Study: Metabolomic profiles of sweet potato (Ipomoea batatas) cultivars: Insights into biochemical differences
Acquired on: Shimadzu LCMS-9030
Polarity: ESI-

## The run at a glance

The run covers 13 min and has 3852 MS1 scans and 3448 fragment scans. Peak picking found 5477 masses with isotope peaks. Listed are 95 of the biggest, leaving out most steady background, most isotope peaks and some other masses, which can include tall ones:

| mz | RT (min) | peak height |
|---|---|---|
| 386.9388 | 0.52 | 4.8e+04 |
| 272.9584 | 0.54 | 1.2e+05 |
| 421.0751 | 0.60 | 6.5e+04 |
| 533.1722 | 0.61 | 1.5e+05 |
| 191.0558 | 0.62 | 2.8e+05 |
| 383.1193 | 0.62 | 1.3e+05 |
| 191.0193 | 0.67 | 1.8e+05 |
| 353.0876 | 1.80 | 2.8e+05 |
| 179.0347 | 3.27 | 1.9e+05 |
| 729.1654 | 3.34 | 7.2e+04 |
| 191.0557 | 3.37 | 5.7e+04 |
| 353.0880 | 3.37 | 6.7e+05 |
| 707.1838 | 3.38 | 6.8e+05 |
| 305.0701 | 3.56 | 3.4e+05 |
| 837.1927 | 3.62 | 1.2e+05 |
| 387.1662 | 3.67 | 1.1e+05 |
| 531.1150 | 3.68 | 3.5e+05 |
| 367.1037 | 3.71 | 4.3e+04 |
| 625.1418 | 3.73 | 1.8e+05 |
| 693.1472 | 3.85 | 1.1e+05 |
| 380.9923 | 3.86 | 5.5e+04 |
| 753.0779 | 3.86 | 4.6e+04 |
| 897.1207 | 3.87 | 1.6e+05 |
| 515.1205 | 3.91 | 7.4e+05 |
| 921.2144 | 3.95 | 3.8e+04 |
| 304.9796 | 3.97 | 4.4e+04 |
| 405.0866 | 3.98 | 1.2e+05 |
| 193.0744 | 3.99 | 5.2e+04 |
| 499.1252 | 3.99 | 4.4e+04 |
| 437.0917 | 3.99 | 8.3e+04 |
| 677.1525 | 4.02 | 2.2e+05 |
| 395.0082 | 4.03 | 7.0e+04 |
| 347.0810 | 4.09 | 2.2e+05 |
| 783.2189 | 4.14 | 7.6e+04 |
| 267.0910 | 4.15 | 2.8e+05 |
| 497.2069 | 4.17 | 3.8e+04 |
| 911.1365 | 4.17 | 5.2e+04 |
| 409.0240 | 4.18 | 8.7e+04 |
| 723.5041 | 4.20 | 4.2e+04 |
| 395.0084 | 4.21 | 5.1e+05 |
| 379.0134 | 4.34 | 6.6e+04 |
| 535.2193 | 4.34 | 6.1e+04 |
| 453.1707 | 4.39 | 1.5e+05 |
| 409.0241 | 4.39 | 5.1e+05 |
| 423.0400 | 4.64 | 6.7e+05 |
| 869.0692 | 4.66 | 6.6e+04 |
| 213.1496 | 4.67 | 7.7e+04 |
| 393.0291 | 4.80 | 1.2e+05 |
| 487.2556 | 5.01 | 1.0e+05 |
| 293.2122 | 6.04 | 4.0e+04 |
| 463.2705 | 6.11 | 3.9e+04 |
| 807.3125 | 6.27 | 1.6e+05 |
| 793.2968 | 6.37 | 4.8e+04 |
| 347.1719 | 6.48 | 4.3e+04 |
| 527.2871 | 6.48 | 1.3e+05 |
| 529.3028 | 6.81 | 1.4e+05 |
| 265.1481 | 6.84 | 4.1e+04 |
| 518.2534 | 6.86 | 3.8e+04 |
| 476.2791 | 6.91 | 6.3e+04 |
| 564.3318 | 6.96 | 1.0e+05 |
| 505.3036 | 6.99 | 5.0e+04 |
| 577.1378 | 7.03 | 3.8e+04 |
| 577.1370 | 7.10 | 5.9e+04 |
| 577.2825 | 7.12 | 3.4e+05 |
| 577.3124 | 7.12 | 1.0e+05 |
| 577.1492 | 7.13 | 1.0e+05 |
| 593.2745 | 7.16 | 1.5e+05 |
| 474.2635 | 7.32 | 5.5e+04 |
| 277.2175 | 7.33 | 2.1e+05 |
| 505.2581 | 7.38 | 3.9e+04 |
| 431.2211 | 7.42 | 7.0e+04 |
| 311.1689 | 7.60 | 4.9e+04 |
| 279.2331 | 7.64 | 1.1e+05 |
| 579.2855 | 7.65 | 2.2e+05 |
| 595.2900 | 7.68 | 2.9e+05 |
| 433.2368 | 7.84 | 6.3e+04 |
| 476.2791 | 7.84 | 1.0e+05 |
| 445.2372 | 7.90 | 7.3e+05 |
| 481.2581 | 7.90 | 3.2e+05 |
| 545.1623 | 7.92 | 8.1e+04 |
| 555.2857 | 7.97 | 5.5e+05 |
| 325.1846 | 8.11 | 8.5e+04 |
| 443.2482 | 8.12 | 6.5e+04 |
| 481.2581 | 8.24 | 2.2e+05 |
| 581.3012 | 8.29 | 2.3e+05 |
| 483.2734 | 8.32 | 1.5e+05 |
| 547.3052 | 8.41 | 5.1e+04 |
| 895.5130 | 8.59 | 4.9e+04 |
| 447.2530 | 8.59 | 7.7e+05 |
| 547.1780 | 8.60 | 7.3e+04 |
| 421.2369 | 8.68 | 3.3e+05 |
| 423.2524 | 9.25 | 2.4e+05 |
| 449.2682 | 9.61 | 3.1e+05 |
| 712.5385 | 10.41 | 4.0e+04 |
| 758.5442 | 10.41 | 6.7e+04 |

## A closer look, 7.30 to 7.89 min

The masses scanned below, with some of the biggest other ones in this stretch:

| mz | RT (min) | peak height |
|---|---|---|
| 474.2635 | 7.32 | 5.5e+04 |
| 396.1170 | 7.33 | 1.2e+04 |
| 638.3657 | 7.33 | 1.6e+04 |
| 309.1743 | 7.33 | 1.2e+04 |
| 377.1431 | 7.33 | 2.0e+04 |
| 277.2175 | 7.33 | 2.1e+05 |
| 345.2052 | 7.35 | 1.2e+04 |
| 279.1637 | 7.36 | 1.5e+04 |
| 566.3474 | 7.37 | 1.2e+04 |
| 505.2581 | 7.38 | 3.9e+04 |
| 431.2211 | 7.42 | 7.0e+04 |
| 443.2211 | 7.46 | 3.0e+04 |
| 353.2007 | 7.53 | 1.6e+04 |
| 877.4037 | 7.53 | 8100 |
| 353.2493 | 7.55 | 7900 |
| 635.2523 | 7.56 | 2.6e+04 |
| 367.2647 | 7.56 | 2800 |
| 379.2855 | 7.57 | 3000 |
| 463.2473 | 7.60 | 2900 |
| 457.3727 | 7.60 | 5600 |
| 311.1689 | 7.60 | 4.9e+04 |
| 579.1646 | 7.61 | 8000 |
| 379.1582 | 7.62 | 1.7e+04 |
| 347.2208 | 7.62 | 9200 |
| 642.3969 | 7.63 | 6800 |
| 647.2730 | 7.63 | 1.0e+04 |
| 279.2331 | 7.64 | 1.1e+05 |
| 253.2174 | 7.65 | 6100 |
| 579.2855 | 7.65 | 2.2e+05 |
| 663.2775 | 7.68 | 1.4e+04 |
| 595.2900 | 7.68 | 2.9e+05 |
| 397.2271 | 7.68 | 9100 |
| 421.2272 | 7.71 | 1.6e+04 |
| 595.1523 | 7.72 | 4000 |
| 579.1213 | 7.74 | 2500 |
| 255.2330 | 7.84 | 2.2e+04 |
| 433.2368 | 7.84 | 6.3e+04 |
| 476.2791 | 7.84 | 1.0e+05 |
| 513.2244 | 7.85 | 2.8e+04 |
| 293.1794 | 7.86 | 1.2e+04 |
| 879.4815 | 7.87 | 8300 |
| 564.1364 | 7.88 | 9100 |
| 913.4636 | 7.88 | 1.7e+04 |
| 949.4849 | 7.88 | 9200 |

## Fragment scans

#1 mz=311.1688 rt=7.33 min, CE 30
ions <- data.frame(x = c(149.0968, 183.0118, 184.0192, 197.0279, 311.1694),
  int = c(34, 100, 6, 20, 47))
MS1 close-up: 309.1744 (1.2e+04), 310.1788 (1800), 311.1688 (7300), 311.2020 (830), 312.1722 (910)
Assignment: Likely formula C17H28O3S ([M-H]-, ion C17H27O3S-). Estimated probability 0.94. Class: Benzene and substituted derivatives.
Assigned peaks: 311.1694: precursor; 197.0279: C9H9O3S-; 183.0118: C8H7O3S-; 149.0968: C10H13O-
Candidates for C17H28O3S [M-H]-, with the chance of each: 4-undecan-6-ylbenzenesulfonic acid, CCCCCC(CCCCC)c1ccc(S(=O)(=O)O)cc1 0.07; 4-undecan-3-ylbenzenesulfonic acid, CCCCCCCCC(CC)c1ccc(S(=O)(=O)O)cc1 0.04; C11-LAS, CCCCCCC(CCCC)c1ccc(S(=O)(=O)O)cc1 0.03; not listed 0.86

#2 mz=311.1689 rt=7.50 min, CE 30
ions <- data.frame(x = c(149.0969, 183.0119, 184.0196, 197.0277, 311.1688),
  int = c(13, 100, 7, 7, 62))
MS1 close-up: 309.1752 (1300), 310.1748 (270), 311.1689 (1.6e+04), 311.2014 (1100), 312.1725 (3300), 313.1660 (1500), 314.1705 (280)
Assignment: Ion formula C17H27O3S-; adduct and structure open. Estimated probability 1.00.
Assigned peaks: 311.1688: precursor; 197.0277: C9H9O3S-; 183.0119: C8H7O3S-; 149.0969: C10H13O-

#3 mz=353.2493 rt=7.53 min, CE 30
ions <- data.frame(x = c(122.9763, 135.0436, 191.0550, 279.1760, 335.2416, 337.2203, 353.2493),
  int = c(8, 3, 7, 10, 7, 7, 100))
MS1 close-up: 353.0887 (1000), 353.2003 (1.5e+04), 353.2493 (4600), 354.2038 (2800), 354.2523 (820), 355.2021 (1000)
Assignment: Best ion formula, uncertain: C24H33O2-. The spectrum may be mixed.

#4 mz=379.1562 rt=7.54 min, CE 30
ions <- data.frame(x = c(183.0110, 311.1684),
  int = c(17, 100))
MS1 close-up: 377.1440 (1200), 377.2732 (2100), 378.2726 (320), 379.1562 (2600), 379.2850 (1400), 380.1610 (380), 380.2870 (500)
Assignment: This mass peaks at the same time as that of scan 1, and together they fit one molecule, C17H28O3S, as [M-H]- there and [M-H+HCOONa]- here. That would make the ion C18H28NaO5S-.
Assigned peaks: 311.1684: C17H27O3S-; 183.0110: C8H7O3S-

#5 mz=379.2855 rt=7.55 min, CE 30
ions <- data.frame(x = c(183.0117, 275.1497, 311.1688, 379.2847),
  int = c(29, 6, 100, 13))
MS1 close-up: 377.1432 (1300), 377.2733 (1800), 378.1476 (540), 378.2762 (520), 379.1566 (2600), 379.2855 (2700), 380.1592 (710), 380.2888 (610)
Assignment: Best ion formula, uncertain: C23H39O4-. Some main peaks are unassigned, so the spectrum may be mixed.

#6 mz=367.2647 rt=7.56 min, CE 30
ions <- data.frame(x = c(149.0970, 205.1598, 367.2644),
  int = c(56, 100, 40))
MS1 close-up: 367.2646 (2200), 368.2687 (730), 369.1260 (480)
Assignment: Likely formula C25H36O2 ([M-H]-, ion C25H35O2-). Estimated probability 0.99.
Assigned peaks: 367.2644: precursor; 205.1598: C14H21O-; 149.0970: C10H13O-
Candidates for C25H36O2 [M-H]-, with the chance of each: CC(C)(C)CC(C)(C)c1ccc(O)c(Cc2cc(C(C)(C)C)ccc2O)c1 (in silico) 0.18; CC(C)(C)c1cc(Cc2cccc(C(C)(C)C)c2O)c(O)c(C(C)(C)C)c1 0.04; CC(C)(C)c1ccc(O)c(Cc2cc(C(C)(C)C)cc(C(C)(C)C)c2O)c1 (in silico) 0.03; not listed 0.75

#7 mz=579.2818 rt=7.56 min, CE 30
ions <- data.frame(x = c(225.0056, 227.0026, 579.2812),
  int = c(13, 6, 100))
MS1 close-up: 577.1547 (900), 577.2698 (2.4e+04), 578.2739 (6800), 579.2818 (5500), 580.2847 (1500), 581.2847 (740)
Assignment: Likely the lipid SQMG 18:2 (C27H48O11S, [M-H]-). This scan alone may not settle the call. Estimated probability 0.80.
Assigned peaks: 579.2812: precursor; 225.0056: C6H9O7S-

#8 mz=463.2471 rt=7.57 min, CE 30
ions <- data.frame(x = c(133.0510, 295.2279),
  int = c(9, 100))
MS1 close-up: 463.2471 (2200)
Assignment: Best ion formula, uncertain: C22H40O8P-. This ion alone may not settle the call. Estimated probability 0.77.
Assigned peaks: 295.2279: C18H31O3-; 133.0510: C5H9O4-

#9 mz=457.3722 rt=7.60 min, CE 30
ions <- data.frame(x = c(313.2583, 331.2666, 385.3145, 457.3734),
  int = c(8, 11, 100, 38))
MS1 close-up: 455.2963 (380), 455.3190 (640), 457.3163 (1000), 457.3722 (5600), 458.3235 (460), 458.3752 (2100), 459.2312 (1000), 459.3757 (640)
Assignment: Tentative formulas, best first: C27H53O3S- 0.65. Top candidate: [M-H]- of C27H54O3S. If C27H53O3S-: fragment formulas: 385.3145 C23H45O2S-, 331.2666 C19H39O2S-, 313.2583 C19H37OS-.

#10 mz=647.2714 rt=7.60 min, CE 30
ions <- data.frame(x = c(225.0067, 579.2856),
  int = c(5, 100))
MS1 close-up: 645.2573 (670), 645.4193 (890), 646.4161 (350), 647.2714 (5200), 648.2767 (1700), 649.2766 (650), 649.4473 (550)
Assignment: Elutes with scan 7, and together they fit one molecule, C27H48O11S, as [M-H]- there and [M-H+HCOONa]- here. Tentatively the lipid SQMG 18:2 (C27H48O11S, [M-H+HCOONa]-). This ion alone may not settle the call. Estimated probability 0.68.
Assigned peaks: 579.2856: C27H47O11S-; 225.0067: C6H9O7S-

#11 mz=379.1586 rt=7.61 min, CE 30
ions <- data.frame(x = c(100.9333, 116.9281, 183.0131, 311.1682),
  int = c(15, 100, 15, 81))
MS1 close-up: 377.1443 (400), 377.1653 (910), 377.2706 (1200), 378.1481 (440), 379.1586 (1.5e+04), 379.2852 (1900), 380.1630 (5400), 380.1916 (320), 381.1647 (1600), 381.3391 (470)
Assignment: This mass peaks at the same time as that of scan 1, and together they fit one molecule, C17H28O3S, as [M-H]- there and [M-H+HCOONa]- here. So this ion is probably C18H28NaO5S-.

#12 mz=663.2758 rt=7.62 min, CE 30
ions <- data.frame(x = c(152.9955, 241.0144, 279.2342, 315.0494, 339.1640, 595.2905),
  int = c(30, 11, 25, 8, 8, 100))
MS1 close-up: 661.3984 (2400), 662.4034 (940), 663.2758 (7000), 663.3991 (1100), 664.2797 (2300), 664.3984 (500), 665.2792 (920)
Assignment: Likely the lipid LPI 18:2 (C27H49O12P, [M-H+HCOONa]-). This ion alone may not settle the call. Estimated probability 0.87.
Assigned peaks: 339.1640: C14H27O9-; 279.2342: C18H31O2-

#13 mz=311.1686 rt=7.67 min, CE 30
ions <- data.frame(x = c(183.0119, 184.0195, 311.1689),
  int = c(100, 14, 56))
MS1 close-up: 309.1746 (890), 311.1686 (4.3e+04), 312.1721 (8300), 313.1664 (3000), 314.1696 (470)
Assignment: Ion formula C17H27O3S-; adduct and structure open. Estimated probability 1.00.
Assigned peaks: 311.1689: precursor; 184.0195: C8H8O3S-•; 183.0119: C8H7O3S-

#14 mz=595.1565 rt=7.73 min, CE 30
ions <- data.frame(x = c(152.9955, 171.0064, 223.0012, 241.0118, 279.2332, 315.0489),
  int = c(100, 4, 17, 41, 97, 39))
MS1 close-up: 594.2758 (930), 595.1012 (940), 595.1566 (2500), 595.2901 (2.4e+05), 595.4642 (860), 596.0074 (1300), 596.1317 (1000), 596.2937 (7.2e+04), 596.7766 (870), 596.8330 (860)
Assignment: Tentative formulas, best first: C27H32O13P- 0.25. The spectrum may be mixed.

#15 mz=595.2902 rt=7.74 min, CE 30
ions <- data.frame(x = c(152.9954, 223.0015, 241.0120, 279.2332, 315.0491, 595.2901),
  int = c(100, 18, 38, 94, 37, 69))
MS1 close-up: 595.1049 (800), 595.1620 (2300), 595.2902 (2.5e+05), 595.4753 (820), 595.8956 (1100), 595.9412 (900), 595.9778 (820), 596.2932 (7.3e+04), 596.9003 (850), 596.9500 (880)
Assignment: Appears at about the same time as scan 12, and together they fit one molecule, C27H49O12P, as [M-H+HCOONa]- there and [M-H]- here. Level 3: LPI 18:2 | C27H49O12P | [M-H]-. Double-bond position and branching are not determined.
Assigned peaks: 595.2901: precursor; 279.2332: C18H31O2-; 241.0120: C6H10O8P-; 223.0015: C6H8O7P-; 152.9954: C3H6O5P-

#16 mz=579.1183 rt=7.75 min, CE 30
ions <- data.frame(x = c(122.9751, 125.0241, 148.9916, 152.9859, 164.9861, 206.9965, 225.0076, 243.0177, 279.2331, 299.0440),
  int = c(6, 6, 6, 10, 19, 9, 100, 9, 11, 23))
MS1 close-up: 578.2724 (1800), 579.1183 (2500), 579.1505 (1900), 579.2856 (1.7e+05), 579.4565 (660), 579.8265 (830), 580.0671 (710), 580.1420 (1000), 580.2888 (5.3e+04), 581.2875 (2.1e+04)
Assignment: Tentative formulas, best first: C26H27O13S- 0.41. The spectrum may be mixed.

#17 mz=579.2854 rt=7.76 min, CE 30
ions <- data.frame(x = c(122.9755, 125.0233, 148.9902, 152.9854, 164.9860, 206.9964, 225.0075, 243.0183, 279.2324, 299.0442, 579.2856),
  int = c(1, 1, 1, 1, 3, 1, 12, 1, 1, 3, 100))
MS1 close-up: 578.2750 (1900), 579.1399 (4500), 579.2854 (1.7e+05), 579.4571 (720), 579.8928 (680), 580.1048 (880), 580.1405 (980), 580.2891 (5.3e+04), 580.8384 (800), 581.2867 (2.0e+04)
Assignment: Likely the lipid SQMG 18:2 (C27H48O11S, [M-H]-). Estimated probability 0.73.
Assigned peaks: 579.2856: precursor; 299.0442: C9H15O9S-; 279.2324: C18H31O2-; 243.0183: C6H11O8S-; 225.0075: C6H9O7S-; 206.9964: C6H7O6S-; 164.9860: C4H5O5S-; 152.9854: C3H5O5S-; 148.9902: C4H5O4S-; 125.0233: C6H5O3-; 122.9755: C2H3O4S-

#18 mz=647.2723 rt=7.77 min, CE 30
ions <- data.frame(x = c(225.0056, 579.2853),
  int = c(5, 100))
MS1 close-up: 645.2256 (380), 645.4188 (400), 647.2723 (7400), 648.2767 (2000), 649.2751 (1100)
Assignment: This mass peaks at the same time as that of scan 7, and together they fit one molecule, C27H48O11S, as [M-H]- there and [M-H+HCOONa]- here. Tentatively the lipid SQMG 18:2 (C27H48O11S, [M-H+HCOONa]-). This ion alone may not settle the call. Estimated probability 0.68.
Assigned peaks: 579.2853: C27H47O11S-; 225.0056: C4H10NaO7S-

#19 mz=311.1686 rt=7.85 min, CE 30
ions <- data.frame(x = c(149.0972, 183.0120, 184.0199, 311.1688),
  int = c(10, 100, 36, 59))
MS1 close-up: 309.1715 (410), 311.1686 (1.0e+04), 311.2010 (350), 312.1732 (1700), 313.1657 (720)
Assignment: Likely formula C17H28O3S ([M-H]-, ion C17H27O3S-). Estimated probability 0.98. Class: Benzene and substituted derivatives.
Assigned peaks: 311.1688: precursor; 184.0199: C8H8O3S-•; 183.0120: C8H7O3S-; 149.0972: C10H13O-
Candidates for C17H28O3S [M-H]-, with the chance of each: 4-undecan-3-ylbenzenesulfonic acid, CCCCCCCCC(CC)c1ccc(S(=O)(=O)O)cc1 0.13; 4-undecan-6-ylbenzenesulfonic acid, CCCCCC(CCCCC)c1ccc(S(=O)(=O)O)cc1 0.11; C11-LAS, CCCCCCC(CCCC)c1ccc(S(=O)(=O)O)cc1 0.07; 4-undecan-2-ylbenzenesulfonic acid, CCCCCCCCCC(C)c1ccc(S(=O)(=O)O)cc1 0.07; not listed 0.62

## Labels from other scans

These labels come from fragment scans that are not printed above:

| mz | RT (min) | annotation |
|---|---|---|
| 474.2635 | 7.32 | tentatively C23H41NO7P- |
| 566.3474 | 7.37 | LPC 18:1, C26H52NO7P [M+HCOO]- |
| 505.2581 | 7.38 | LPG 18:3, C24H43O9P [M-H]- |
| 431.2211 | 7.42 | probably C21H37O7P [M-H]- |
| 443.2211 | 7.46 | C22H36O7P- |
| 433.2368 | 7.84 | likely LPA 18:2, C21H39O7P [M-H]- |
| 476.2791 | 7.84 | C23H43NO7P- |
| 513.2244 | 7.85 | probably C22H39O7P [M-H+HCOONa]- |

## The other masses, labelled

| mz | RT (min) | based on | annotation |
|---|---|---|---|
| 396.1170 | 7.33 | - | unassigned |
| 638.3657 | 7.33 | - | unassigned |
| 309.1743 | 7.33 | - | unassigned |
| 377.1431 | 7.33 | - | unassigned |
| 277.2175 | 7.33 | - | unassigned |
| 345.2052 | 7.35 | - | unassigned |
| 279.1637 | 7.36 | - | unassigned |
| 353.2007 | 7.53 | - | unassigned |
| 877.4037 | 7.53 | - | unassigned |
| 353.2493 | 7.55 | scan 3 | tentatively C24H33O2- (the spectrum may be mixed) |
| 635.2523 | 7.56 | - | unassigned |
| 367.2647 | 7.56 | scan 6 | probably C25H36O2 [M-H]- |
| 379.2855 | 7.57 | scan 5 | tentatively C23H39O4- (the spectrum may be mixed) |
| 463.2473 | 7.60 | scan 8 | tentatively C22H40O8P- |
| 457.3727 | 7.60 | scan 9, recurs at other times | unassigned (perhaps background, or a peak's tail) |
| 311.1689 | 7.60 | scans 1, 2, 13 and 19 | probably C17H28O3S [M-H]- |
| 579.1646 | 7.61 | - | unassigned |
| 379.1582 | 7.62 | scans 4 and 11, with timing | probably [M-H+HCOONa]- of the molecule that gives 311.1689 (C17H28O3S) |
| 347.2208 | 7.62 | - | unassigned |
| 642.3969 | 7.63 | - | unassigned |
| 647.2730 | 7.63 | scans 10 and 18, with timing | probably [M-H+HCOONa]- of the molecule that gives 579.2855 (likely SQMG 18:2) |
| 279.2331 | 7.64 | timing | probably an in-source fragment of the molecule that gives 595.2900 (LPI 18:2) |
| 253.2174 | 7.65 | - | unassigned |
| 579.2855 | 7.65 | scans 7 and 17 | likely SQMG 18:2, C27H48O11S [M-H]- |
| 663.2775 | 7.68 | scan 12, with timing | probably [M-H+HCOONa]- of the molecule that gives 595.2900 (LPI 18:2) |
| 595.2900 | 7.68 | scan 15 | LPI 18:2, C27H49O12P [M-H]- |
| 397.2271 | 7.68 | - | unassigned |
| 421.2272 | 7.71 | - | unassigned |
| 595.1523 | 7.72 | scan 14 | unassigned |
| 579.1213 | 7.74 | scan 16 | unassigned |
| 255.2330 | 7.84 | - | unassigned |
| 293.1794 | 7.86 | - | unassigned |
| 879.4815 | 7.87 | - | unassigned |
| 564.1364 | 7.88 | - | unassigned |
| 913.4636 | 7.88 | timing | probably [2M+Na-2H]- of the molecule that gives 513.2244 (C22H39O7P) |
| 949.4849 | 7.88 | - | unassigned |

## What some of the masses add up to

- At 7.60 min, 2 masses probably come from one molecule, C17H28O3S: 311.1689 [M-H]- and 379.1582 [M-H+HCOONa]-.
- At 7.65 min, 2 masses probably come from one molecule, likely SQMG 18:2 (C27H48O11S): 579.2855 [M-H]- and 647.2730 [M-H+HCOONa]-.
- At 7.68 min, 3 masses probably come from one molecule, LPI 18:2 (C27H49O12P): 595.2900 [M-H]-, 663.2775 [M-H+HCOONa]- and 279.2331 fragment.
- At 7.85 min, 2 masses probably come from one molecule, C22H39O7P: 513.2244 [M-H+HCOONa]- and 913.4636 [2M+Na-2H]-.